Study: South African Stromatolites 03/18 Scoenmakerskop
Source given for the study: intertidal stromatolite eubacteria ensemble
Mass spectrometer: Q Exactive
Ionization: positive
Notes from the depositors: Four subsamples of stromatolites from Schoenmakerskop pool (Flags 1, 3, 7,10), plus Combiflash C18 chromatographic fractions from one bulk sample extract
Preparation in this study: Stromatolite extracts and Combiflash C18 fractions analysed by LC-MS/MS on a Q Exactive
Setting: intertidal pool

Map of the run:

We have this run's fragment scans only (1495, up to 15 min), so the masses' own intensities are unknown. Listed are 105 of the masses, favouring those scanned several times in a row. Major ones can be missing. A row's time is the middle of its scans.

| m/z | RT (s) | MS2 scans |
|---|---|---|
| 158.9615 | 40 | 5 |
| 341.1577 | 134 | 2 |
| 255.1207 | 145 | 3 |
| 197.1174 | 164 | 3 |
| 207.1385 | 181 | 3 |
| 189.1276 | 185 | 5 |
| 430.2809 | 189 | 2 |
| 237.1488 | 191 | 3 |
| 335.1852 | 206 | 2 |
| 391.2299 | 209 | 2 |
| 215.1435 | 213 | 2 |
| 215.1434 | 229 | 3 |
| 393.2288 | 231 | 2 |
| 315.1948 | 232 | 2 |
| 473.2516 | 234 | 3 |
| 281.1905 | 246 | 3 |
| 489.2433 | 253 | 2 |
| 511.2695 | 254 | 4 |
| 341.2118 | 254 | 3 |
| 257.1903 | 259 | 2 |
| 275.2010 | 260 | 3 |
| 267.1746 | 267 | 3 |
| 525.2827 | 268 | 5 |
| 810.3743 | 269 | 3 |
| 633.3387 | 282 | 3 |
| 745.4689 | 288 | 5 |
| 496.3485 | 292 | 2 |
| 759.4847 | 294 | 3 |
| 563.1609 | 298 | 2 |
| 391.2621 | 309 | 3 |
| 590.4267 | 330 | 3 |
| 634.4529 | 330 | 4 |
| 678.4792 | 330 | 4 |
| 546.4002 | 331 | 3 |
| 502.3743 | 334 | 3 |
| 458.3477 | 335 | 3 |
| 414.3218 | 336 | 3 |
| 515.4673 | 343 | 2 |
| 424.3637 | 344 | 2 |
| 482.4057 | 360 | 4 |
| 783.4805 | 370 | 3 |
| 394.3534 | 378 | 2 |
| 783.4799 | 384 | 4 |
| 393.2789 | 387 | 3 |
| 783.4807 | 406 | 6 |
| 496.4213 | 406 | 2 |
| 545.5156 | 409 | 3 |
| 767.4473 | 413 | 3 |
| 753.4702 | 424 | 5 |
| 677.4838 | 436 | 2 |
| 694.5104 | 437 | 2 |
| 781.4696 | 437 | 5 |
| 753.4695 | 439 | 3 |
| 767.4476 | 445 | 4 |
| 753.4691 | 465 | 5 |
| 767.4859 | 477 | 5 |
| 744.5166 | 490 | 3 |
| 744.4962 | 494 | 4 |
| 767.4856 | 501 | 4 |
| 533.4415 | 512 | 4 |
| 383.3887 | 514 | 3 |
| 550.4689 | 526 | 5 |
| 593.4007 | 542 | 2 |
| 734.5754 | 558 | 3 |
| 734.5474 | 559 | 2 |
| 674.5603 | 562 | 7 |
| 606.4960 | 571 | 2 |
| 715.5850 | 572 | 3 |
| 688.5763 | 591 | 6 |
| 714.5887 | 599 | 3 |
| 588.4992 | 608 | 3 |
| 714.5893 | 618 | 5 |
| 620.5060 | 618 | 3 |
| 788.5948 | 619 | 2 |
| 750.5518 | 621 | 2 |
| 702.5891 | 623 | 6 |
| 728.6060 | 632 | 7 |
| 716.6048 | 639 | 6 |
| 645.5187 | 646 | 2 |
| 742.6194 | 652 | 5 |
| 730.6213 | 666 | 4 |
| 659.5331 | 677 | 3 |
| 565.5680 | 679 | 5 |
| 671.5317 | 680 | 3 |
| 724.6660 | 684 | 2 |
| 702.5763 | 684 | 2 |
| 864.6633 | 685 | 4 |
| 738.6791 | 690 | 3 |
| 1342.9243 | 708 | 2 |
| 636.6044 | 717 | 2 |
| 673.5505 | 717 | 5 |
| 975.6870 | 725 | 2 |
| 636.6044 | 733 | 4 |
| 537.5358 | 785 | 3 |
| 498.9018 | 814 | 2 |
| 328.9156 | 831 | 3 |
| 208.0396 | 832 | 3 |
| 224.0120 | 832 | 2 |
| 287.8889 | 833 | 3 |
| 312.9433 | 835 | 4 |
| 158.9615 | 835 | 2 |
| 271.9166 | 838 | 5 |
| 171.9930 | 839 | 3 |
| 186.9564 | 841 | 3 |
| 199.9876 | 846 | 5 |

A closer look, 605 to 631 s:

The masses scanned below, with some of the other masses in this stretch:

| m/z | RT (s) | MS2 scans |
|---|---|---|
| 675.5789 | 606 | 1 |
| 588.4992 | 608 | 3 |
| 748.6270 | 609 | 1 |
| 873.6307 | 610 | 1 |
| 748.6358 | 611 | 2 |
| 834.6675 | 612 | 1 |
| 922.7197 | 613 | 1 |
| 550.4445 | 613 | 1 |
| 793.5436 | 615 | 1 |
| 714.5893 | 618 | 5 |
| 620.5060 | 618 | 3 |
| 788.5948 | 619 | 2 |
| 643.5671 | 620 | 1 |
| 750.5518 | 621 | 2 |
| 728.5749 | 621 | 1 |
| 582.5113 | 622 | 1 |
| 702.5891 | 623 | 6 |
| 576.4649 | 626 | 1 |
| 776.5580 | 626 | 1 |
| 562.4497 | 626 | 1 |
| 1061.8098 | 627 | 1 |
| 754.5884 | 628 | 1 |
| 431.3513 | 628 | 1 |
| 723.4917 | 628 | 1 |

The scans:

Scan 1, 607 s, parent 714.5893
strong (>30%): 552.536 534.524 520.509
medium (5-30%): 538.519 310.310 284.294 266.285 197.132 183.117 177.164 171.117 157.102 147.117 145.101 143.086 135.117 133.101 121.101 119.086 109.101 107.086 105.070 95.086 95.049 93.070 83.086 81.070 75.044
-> Tentative composition C41H80NO8+.
Peak formulas, by exact mass:
  75.044 C3H7O2+
  81.070 C6H9+
  83.086 C6H11+
  93.070 C7H9+
  95.049 C6H7O+
  95.086 C7H11+
  105.070 C8H9+
  107.086 C8H11+
  109.101 C8H13+
  119.086 C9H11+
  121.101 C9H13+
  133.101 C10H13+
  135.117 C10H15+
  143.086 C11H11+
  145.101 C11H13+
  147.117 C11H15+
  157.102 C12H13+
  171.117 C13H15+
  177.164 C13H21+
  183.117 C14H15+
  197.132 C15H17+
  266.285 C18H36N+
  284.294 C18H38NO+
  310.310 C20H40NO+
  520.509 C34H66NO2+
  534.524 C35H68NO2+
  538.519 C34H68NO3+
  552.536 C35H70NO3+

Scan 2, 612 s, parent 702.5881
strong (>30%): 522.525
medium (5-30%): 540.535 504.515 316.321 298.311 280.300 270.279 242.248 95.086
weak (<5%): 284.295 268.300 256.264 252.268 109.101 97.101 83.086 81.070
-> Ion formula C40H80NO8+; adduct and structure open. Likely class: Sphingolipids.
Peak formulas, by exact mass:
  81.070 C6H9+
  95.086 C7H11+
  109.101 C8H13+
  242.248 C15H32NO+
  270.279 C17H36NO+
  280.300 C19H38N+
  298.311 C19H40NO+
  316.321 C19H42NO2+
  504.515 C34H66NO+
  522.525 C34H68NO2+
  540.535 C34H70NO3+

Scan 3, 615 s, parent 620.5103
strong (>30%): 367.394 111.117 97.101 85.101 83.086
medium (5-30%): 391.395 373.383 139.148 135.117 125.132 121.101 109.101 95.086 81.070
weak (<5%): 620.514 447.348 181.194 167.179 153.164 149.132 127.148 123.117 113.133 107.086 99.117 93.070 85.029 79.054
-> Tentative composition C34H70NO8+.
Peak formulas, by exact mass:
  81.070 C6H9+
  83.086 C6H11+
  85.101 C6H13+
  93.070 C7H9+
  95.086 C7H11+
  97.101 C7H13+
  99.117 C7H15+
  109.101 C8H13+
  111.117 C8H15+
  121.101 C9H13+
  125.132 C9H17+
  135.117 C10H15+
  139.148 C10H19+
  149.132 C11H17+
  153.164 C11H21+
  367.394 C25H51O+
  620.514 precursor

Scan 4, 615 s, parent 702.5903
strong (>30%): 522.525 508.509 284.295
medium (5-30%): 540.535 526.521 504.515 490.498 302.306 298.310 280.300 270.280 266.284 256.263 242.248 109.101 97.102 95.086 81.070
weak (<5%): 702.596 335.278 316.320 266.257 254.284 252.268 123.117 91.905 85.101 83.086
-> A weak lead: HexCer 34:0;O2, C40H79NO8, [M+H]+.
Peak formulas, by exact mass:
  81.070 C6H9+
  83.086 C6H11+
  95.086 C7H11+
  97.102 C7H13+
  109.101 C8H13+
  242.248 C15H32NO+
  252.268 C17H34N+
  256.263 C16H34NO+
  266.284 C18H36N+
  270.280 C17H36NO+
  280.300 C19H38N+
  284.295 C18H38NO+
  298.310 C19H40NO+
  302.306 C18H40NO2+
  490.498 C33H64NO+
  504.515 C34H66NO+
  508.509 C33H66NO2+
  522.525 C34H68NO2+
  526.521 C33H68NO3+
  540.535 C34H70NO3+
  702.596 precursor

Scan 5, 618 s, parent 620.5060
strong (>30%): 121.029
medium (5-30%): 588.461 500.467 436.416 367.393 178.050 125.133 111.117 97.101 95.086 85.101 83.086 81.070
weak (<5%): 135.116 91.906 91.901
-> Tentative composition C41H66NO3+.
Peak formulas, by exact mass:
  81.070 C6H9+
  83.086 C6H11+
  85.101 C6H13+
  95.086 C7H11+
  97.101 C7H13+
  111.117 C8H15+
  121.029 C7H5O2+
  125.133 C9H17+
  178.050 C9H8NO3+
  367.393 C25H51O+
  436.416 C28H54NO2+

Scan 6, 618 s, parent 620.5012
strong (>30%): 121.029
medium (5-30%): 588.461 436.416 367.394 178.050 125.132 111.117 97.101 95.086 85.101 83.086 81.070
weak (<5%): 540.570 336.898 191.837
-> Tentative composition C41H66NO3+.
Peak formulas, by exact mass:
  81.070 C6H9+
  83.086 C6H11+
  85.101 C6H13+
  95.086 C7H11+
  97.101 C7H13+
  111.117 C8H15+
  121.029 C7H5O2+
  125.132 C9H17+
  178.050 C9H8NO3+
  367.394 C25H51O+
  436.416 C28H54NO2+

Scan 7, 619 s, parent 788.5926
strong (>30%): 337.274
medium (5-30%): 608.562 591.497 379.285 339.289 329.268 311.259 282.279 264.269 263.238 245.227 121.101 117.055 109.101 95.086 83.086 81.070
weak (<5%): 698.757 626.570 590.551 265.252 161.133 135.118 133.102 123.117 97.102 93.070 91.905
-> By mass alone: 121.101 C9H13+, 117.055 C5H9O3+, 109.101 C8H13+, 95.086 C7H11+, 83.086 C6H11+, 81.070 C6H9+. No formula scored well. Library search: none.

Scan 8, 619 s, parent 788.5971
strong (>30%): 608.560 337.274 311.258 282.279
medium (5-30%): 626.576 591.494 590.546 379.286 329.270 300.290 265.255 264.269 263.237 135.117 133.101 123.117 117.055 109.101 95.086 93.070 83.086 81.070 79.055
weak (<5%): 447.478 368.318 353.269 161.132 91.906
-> By mass alone: 135.117 C10H15+, 133.101 C10H13+, 123.117 C9H15+, 117.055 C5H9O3+, 109.101 C8H13+, 95.086 C7H11+, 93.070 C7H9+, 83.086 C6H11+, 81.070 C6H9+, 79.055 C6H7+. No formula scored well. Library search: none.

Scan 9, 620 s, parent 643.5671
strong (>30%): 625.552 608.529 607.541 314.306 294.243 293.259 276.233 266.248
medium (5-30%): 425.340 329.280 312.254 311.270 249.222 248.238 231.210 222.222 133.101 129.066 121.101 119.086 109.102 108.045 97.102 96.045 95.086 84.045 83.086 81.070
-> Mass differences fit H2O + NH3 to 608.529. By mass alone: 133.101 C10H13+, 129.066 C5H9N2O2+, 121.101 C9H13+, 119.086 C9H11+, 109.102 C8H13+, 108.045 C6H6NO+, 97.102 C7H13+, 96.045 C5H6NO+, 95.086 C7H11+, 84.045 C4H6NO+, 83.086 C6H11+, 81.070 C6H9+. No formula scored well. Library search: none.

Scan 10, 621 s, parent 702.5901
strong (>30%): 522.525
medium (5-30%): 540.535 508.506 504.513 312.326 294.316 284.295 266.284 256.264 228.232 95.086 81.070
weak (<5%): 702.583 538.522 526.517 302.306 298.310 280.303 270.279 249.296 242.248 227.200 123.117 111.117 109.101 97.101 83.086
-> A weak lead: HexCer 34:0;O2, C40H79NO8, [M+H]+.
Peak formulas, by exact mass:
  81.070 C6H9+
  95.086 C7H11+
  109.101 C8H13+
  228.232 C14H30NO+
  242.248 C15H32NO+
  256.264 C16H34NO+
  266.284 C18H36N+
  284.295 C18H38NO+
  294.316 C20H40N+
  302.306 C18H40NO2+
  312.326 C20H42NO+
  504.513 C34H66NO+
  522.525 C34H68NO2+
  540.535 C34H70NO3+
  702.583 precursor

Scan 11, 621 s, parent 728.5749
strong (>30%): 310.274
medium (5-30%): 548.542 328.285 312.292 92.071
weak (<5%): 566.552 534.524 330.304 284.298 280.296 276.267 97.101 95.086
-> By mass alone: 92.071 C3H10NO2+. Formula candidates: C45H79NO4P+, score 0.29. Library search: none.

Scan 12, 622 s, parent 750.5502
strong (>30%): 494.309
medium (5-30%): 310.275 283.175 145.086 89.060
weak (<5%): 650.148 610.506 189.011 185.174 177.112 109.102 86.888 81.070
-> By mass alone: 145.086 C7H13O3+, 89.060 C4H9O2+. Formula candidates: C41H77NNaO9+, score 0.46. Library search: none.

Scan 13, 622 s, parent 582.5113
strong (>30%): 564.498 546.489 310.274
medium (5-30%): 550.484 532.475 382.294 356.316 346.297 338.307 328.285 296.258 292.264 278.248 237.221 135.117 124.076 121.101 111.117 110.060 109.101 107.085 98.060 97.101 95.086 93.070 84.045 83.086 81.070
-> Tentative composition C35H68NO5+.
Peak formulas, by exact mass:
  81.070 C6H9+
  83.086 C6H11+
  84.045 C4H6NO+
  93.070 C7H9+
  95.086 C7H11+
  97.101 C7H13+
  98.060 C5H8NO+
  107.085 C8H11+
  109.101 C8H13+
  110.060 C6H8NO+
  111.117 C8H15+
  121.101 C9H13+
  124.076 C7H10NO+
  135.117 C10H15+
  237.221 C16H29O+
  278.248 C18H32NO+
  292.264 C19H34NO+
  296.258 C18H34NO2+
  310.274 C19H36NO2+
  328.285 C19H38NO3+
  338.307 C21H40NO2+
  346.297 C19H40NO4+
  356.316 C21H42NO3+
  382.294 C22H40NO4+
  532.475 C34H62NO3+
  546.489 C35H64NO3+
  550.484 C34H64NO4+
  564.498 C35H66NO4+

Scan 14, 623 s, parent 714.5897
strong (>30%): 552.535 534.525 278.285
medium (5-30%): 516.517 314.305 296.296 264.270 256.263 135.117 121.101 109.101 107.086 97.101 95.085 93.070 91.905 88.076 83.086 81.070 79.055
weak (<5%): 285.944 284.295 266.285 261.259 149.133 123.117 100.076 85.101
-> Likely formula C41H79NO8 ([M+H]+, ion C41H80NO8+). Likely class: Sphingolipids.
Peak formulas, by exact mass:
  79.055 C6H7+
  81.070 C6H9+
  83.086 C6H11+
  88.076 C4H10NO+
  93.070 C7H9+
  95.085 C7H11+
  97.101 C7H13+
  107.086 C8H11+
  109.101 C8H13+
  121.101 C9H13+
  135.117 C10H15+
  256.263 C16H34NO+
  261.259 C19H33+
  264.270 C18H34N+
  278.285 C19H36N+
  296.296 C19H38NO+
  314.305 C19H40NO2+
  534.525 C35H68NO2+
  552.535 C35H70NO3+

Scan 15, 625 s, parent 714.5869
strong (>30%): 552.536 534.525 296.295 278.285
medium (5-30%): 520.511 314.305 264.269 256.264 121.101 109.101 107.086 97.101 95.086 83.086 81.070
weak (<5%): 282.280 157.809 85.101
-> Likely formula C41H79NO8 ([M+H]+, ion C41H80NO8+). Likely class: Sphingolipids.
Peak formulas, by exact mass:
  81.070 C6H9+
  83.086 C6H11+
  85.101 C6H13+
  95.086 C7H11+
  97.101 C7H13+
  107.086 C8H11+
  109.101 C8H13+
  121.101 C9H13+
  256.264 C16H34NO+
  264.269 C18H34N+
  278.285 C19H36N+
  282.280 C18H36NO+
  296.295 C19H38NO+
  314.305 C19H40NO2+
  520.511 C34H66NO2+
  534.525 C35H68NO2+
  552.536 C35H70NO3+

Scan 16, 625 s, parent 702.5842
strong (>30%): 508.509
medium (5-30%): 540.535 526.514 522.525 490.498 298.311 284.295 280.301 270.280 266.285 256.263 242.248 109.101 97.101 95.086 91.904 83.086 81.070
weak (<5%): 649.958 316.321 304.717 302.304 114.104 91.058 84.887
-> A weak lead: HexCer 34:0;O2, C40H79NO8, [M+H]+.
Peak formulas, by exact mass:
  81.070 C6H9+
  83.086 C6H11+
  95.086 C7H11+
  97.101 C7H13+
  109.101 C8H13+
  242.248 C15H32NO+
  266.285 C18H36N+
  270.280 C17H36NO+
  280.301 C19H38N+
  284.295 C18H38NO+
  298.311 C19H40NO+
  316.321 C19H42NO2+
  490.498 C33H64NO+
  508.509 C33H66NO2+
  522.525 C34H68NO2+
  540.535 C34H70NO3+

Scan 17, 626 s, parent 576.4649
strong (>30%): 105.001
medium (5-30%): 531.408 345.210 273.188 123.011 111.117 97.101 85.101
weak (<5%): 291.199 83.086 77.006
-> Likely formula C32H62O5S ([M+NH4]+, ion C32H66NO5S+). Likely class: Carboxylic acids and derivatives.
Peak formulas, by exact mass:
  77.006 C2H5OS+
  83.086 C6H11+
  85.101 C6H13+
  97.101 C7H13+
  105.001 C3H5O2S+
  111.117 C8H15+
  123.011 C3H7O3S+
  273.188 C15H29O2S+
  291.199 C15H31O3S+
  531.408 C30H59O5S+

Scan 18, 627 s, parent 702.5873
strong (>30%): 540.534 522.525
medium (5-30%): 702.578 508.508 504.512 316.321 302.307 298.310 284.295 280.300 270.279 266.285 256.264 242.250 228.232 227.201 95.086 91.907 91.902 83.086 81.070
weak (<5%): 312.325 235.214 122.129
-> A weak lead: HexCer 34:0;O2, C40H79NO8, [M+H]+.
Peak formulas, by exact mass:
  81.070 C6H9+
  83.086 C6H11+
  95.086 C7H11+
  227.201 C14H27O2+
  228.232 C14H30NO+
  256.264 C16H34NO+
  266.285 C18H36N+
  270.279 C17H36NO+
  280.300 C19H38N+
  284.295 C18H38NO+
  298.310 C19H40NO+
  302.307 C18H40NO2+
  316.321 C19H42NO2+
  508.508 C33H66NO2+
  522.525 C34H68NO2+
  540.534 C34H70NO3+

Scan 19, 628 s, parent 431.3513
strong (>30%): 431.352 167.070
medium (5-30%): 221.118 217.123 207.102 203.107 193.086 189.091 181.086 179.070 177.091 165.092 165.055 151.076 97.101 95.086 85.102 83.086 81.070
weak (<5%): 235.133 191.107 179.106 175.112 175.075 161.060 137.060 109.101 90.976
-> Tentative composition C28H47O3+.
Peak formulas, by exact mass:
  81.070 C6H9+
  83.086 C6H11+
  85.102 C6H13+
  95.086 C7H11+
  97.101 C7H13+
  109.101 C8H13+
  137.060 C8H9O2+
  151.076 C9H11O2+
  165.055 C9H9O3+
  165.092 C10H13O2+
  167.070 C9H11O3+
  177.091 C11H13O2+
  179.070 C10H11O3+
  181.086 C10H13O3+
  189.091 C12H13O2+
  191.107 C12H15O2+
  193.086 C11H13O3+
  203.107 C13H15O2+
  207.102 C12H15O3+
  217.123 C14H17O2+
  221.118 C13H17O3+
  235.133 C14H19O3+
  431.352 precursor

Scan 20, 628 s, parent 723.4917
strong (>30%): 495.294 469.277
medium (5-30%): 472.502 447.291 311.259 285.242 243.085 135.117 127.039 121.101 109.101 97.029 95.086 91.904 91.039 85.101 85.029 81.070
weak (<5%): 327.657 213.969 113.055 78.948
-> By mass alone: 135.117 C10H15+, 127.039 C6H7O3+, 121.101 C9H13+, 109.101 C8H13+, 97.029 C5H5O2+, 95.086 C7H11+, 91.039 C3H7O3+, 85.101 C6H13+, 85.029 C4H5O2+, 81.070 C6H9+. No formula scored well. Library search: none.

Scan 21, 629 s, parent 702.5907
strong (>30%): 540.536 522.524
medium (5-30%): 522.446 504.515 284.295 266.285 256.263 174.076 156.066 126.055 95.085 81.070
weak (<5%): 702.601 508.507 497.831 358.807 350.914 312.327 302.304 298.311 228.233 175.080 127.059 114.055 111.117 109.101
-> A weak lead: HexCer 34:0;O2, C40H79NO8, [M+H]+.
Peak formulas, by exact mass:
  81.070 C6H9+
  95.085 C7H11+
  114.055 C5H8NO2+
  126.055 C6H8NO2+
  156.066 C7H10NO3+
  174.076 C7H12NO4+
  256.263 C16H34NO+
  266.285 C18H36N+
  284.295 C18H38NO+
  298.311 C19H40NO+
  504.515 C34H66NO+
  522.524 C34H68NO2+
  540.536 C34H70NO3+

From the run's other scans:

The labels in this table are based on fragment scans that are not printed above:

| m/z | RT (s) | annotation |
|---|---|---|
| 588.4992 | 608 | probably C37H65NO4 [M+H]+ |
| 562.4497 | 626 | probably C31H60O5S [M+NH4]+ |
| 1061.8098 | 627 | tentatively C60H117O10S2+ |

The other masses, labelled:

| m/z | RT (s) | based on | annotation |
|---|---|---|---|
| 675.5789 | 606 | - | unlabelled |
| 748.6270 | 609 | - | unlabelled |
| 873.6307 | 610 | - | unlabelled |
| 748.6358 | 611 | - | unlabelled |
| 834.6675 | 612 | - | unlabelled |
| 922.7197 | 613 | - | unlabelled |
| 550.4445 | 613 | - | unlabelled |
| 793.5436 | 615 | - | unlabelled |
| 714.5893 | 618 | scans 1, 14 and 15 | probably C41H79NO8 [M+H]+ |
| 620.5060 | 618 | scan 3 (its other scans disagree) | tentatively C34H70NO8+ |
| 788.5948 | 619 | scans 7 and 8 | unlabelled |
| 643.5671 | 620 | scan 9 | unlabelled |
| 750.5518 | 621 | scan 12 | unlabelled |
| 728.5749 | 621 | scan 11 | unlabelled |
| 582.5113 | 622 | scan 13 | tentatively C35H68NO5+ |
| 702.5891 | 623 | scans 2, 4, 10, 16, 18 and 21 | tentatively HexCer 34:0;O2, C40H79NO8 [M+H]+ |
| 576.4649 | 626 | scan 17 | probably C32H62O5S [M+NH4]+ |
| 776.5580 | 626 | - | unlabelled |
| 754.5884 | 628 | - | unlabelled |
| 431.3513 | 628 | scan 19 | tentatively C28H47O3+ |
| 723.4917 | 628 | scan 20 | unlabelled |